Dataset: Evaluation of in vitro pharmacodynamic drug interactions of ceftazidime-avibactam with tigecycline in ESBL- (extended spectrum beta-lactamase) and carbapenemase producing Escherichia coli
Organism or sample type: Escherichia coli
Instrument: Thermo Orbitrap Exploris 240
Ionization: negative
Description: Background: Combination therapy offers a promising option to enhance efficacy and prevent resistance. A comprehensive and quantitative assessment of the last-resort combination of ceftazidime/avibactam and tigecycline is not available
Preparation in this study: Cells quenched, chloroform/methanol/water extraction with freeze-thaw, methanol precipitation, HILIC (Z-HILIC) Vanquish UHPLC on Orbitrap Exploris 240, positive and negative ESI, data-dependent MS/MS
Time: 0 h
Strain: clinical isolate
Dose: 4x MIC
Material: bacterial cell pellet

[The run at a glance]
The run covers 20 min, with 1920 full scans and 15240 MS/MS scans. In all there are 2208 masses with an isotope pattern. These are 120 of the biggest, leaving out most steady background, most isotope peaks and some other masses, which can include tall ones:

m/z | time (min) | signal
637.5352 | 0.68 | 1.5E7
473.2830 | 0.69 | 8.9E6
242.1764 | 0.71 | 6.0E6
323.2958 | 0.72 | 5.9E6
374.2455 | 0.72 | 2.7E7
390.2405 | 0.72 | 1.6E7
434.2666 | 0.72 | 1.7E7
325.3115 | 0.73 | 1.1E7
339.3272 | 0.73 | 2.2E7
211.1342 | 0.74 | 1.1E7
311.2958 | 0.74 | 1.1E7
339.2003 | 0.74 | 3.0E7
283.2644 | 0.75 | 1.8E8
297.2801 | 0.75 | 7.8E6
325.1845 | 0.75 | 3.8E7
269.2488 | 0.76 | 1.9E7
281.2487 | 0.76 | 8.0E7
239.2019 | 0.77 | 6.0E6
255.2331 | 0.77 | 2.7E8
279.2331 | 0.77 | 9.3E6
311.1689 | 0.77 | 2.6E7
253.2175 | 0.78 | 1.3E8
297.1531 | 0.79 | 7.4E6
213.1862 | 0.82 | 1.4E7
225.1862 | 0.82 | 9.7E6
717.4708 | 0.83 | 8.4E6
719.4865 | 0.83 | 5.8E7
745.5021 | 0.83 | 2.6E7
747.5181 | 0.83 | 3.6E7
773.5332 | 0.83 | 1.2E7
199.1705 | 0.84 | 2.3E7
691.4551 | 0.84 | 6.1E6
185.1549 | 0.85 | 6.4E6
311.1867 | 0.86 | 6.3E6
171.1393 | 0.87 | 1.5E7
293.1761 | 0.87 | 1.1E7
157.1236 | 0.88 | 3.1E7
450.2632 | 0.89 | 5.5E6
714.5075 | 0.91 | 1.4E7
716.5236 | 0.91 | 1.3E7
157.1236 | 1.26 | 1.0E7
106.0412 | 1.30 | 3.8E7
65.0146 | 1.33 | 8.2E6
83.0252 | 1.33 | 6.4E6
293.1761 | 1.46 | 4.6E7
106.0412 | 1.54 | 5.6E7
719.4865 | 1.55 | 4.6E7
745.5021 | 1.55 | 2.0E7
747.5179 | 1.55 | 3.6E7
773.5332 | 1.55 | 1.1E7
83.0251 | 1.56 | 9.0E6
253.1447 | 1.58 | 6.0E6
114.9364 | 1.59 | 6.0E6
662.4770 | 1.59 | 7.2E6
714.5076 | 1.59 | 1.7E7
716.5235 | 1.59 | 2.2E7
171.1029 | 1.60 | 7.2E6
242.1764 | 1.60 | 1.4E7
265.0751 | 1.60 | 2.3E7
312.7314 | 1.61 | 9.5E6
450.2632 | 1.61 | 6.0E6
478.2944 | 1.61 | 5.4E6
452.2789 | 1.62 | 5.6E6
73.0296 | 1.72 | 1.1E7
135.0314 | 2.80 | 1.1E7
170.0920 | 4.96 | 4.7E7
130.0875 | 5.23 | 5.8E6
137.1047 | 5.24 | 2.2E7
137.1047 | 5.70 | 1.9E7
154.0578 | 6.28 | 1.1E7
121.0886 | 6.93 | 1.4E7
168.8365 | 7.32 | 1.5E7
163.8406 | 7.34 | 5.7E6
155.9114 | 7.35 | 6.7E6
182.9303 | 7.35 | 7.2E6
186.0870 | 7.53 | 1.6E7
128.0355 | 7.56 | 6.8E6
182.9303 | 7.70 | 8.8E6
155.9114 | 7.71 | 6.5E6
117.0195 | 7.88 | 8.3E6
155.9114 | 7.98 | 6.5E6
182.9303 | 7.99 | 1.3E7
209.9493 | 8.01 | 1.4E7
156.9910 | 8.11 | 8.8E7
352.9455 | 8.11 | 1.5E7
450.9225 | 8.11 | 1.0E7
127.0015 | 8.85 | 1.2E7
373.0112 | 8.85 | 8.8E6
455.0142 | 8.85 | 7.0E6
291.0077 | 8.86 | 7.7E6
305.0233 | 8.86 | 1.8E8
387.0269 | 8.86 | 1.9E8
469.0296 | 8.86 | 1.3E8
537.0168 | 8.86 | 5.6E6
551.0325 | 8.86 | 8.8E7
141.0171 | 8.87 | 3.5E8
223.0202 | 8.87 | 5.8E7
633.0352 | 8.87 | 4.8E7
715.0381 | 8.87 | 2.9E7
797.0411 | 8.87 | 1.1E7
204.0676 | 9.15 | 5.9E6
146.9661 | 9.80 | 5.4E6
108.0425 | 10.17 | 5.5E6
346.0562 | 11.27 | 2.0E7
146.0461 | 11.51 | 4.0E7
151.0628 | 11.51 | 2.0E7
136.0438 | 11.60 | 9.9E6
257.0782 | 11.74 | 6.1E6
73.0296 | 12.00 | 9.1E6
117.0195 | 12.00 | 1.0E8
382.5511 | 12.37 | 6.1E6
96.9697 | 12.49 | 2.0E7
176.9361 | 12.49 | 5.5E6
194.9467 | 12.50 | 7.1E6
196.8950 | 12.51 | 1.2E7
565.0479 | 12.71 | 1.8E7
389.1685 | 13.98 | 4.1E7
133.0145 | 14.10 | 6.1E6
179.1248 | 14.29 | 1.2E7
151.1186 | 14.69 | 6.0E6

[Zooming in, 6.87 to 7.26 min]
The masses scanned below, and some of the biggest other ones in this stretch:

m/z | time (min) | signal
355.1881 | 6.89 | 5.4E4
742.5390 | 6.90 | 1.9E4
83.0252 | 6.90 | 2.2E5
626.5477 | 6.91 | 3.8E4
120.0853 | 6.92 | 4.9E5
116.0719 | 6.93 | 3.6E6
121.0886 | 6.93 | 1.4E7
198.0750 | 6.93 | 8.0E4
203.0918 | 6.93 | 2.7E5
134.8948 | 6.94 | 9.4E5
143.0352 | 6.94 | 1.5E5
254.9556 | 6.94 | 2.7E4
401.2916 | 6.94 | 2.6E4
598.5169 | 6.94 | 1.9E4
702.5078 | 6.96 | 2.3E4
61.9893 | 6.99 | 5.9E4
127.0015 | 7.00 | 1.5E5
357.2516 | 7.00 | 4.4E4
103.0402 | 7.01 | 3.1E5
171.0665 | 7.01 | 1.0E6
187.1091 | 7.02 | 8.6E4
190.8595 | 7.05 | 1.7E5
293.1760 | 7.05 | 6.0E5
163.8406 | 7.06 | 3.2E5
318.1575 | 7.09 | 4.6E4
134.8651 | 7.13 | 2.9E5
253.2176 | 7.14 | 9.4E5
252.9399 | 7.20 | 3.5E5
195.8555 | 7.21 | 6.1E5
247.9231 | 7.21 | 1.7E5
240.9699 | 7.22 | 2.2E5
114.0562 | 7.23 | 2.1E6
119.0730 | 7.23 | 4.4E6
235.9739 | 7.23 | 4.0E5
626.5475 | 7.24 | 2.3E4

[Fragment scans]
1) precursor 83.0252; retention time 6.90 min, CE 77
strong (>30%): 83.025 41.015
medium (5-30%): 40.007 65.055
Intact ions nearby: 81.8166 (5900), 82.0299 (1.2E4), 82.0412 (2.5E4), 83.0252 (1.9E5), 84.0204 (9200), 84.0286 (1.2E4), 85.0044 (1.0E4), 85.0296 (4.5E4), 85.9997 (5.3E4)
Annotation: The ion is C3H3N2O-.
Possible structures for C3H4N2O [M-H]- (probability): 1,3-Dihydroimidazol-2-one, O=c1[nH]cc[nH]1 28%; Cyanoacetamide, N#CCC(N)=O 6%; 4H-1,3-oxazol-5-imine, N=C1CN=CO1 5%; none of these 61%

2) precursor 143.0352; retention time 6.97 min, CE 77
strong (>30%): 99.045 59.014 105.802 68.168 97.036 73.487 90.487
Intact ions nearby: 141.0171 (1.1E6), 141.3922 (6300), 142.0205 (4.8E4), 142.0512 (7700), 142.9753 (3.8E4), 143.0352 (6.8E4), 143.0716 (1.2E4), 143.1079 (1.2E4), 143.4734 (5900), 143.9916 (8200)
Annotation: Peaks explained: 99.045 C5H7O2-, 59.014 C2H3O2-. Likely formula C6H8O4 ([M-H]-, ion C6H7O4-). Much of the strong signal is not assigned to this ion. The spectrum may be mixed.

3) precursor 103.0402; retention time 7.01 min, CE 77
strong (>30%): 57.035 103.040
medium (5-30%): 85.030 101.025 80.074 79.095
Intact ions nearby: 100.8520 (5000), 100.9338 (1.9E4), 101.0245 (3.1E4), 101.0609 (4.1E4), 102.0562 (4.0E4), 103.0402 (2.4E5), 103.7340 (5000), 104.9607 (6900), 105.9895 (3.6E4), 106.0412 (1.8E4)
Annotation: Peaks explained: 85.030 C4H5O2-, 57.035 C3H5O-. The ion is C4H7O3-.

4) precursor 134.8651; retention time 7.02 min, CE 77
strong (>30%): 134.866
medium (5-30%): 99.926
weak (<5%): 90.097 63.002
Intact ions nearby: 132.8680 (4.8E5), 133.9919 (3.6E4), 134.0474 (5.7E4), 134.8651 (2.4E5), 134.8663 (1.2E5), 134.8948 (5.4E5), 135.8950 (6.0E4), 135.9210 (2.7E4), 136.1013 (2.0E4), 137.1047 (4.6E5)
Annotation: Likely inorganic or metal-containing ion. This scan alone may not settle the call. The spectrum may be mixed.

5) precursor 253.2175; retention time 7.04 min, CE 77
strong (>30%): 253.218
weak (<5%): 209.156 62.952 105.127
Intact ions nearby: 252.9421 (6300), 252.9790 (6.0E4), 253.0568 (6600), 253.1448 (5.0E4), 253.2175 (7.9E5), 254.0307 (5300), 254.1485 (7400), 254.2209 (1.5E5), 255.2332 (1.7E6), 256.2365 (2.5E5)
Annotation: Likely formula C16H30O2 ([M-H]-, ion C16H29O2-).

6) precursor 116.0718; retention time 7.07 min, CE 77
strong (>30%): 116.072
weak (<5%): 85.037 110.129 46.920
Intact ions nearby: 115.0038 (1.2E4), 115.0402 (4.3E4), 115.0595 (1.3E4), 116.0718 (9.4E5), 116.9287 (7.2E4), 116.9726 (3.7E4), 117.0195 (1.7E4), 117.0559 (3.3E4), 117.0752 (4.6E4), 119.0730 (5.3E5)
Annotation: The ion is C5H10NO2-.

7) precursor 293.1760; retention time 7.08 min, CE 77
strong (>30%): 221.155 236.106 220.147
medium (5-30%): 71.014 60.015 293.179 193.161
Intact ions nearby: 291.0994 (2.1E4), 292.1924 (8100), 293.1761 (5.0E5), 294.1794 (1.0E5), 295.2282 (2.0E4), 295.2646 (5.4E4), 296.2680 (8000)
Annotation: Peaks explained: 221.155 C14H21O2-, 71.014 C3H3O2-. Precursor ion composition C17H25O4-; no structure assigned.

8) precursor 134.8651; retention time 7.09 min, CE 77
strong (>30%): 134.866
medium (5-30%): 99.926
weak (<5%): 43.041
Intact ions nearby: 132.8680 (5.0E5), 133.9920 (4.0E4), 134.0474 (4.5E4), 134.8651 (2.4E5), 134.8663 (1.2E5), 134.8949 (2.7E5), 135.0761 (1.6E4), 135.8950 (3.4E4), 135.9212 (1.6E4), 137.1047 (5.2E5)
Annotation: Likely inorganic or metal-containing ion. This scan alone may not settle the call. The spectrum may be mixed.

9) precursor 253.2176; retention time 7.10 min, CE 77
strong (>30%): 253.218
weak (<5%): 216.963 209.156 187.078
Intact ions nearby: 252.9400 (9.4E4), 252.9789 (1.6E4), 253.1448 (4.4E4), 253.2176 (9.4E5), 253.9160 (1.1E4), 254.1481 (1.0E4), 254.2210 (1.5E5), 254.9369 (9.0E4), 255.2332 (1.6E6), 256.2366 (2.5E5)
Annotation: Likely formula C16H30O2 ([M-H]-, ion C16H29O2-).

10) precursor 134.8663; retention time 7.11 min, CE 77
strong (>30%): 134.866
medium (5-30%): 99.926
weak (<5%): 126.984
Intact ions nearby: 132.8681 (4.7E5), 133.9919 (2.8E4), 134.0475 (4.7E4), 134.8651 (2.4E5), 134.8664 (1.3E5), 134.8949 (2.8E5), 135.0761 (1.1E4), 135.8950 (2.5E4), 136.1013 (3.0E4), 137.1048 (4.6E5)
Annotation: Likely inorganic or metal-containing ion. This scan alone may not settle the call. The spectrum may be mixed.

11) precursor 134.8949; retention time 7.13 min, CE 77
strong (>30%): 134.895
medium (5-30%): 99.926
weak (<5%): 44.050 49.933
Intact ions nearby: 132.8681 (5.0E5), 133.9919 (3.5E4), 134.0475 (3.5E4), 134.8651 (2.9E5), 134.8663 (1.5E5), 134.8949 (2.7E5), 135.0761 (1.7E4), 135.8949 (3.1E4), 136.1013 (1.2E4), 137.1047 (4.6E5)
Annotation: Likely inorganic or metal-containing ion. This scan alone may not settle the call. The spectrum may be mixed.

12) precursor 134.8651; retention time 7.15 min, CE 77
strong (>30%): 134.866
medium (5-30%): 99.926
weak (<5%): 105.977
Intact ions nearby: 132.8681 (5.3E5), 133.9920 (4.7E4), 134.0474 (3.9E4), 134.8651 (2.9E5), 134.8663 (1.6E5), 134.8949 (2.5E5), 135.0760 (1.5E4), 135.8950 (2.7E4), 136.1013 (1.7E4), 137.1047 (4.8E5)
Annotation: Likely inorganic or metal-containing ion. This scan alone may not settle the call. The spectrum may be mixed.

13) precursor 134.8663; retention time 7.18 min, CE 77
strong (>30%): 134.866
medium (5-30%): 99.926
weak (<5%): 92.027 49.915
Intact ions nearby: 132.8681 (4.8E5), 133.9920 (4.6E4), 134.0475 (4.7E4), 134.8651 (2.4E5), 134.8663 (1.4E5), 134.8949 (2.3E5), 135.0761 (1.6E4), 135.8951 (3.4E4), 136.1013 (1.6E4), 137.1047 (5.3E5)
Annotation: Likely inorganic or metal-containing ion. This scan alone may not settle the call. The spectrum may be mixed.

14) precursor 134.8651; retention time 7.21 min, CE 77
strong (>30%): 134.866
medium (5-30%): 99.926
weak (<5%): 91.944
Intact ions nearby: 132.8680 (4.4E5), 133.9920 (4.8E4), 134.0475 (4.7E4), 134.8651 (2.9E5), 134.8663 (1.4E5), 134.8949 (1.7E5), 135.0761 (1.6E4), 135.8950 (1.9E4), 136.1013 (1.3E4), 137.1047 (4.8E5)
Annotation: Likely inorganic or metal-containing ion. This scan alone may not settle the call. The spectrum may be mixed.

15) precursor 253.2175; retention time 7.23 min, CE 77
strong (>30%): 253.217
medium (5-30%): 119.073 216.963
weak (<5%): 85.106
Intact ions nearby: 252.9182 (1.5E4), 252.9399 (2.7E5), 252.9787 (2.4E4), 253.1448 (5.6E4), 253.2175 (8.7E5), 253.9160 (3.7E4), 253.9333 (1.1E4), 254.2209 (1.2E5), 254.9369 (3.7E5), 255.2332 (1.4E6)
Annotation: Best ion formula, uncertain: C16H29O2-.

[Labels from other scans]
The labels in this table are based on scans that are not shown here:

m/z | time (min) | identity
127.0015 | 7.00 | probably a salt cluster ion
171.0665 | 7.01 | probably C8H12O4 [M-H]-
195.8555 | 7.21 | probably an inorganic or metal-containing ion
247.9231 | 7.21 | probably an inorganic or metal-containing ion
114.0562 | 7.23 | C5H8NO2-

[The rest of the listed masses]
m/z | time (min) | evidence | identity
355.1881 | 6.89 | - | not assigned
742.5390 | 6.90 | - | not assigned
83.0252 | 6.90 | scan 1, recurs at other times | C3H3N2O- (perhaps background, or a peak's tail)
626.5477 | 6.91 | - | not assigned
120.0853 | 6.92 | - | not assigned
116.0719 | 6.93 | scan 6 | probably C5H10NO2-
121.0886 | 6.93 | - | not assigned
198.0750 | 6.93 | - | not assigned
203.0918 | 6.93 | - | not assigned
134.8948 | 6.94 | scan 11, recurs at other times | probably an inorganic or metal-containing ion (perhaps background, or a peak's tail)
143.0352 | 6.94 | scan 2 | probably C6H8O4 [M-H]- (the spectrum may be mixed)
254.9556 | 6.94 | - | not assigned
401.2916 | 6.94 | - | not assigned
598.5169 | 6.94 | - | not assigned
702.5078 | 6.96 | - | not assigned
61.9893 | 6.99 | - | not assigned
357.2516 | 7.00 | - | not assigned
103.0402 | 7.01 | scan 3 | C4H7O3-
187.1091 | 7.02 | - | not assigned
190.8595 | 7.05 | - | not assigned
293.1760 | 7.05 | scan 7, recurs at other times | C17H25O4- (perhaps background, or a peak's tail)
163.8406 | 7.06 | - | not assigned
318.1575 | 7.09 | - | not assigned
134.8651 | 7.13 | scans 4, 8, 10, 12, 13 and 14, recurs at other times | probably an inorganic or metal-containing ion (perhaps background, or a peak's tail)
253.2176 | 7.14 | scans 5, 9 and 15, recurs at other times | probably C16H30O2 [M-H]- (perhaps background, or a peak's tail)
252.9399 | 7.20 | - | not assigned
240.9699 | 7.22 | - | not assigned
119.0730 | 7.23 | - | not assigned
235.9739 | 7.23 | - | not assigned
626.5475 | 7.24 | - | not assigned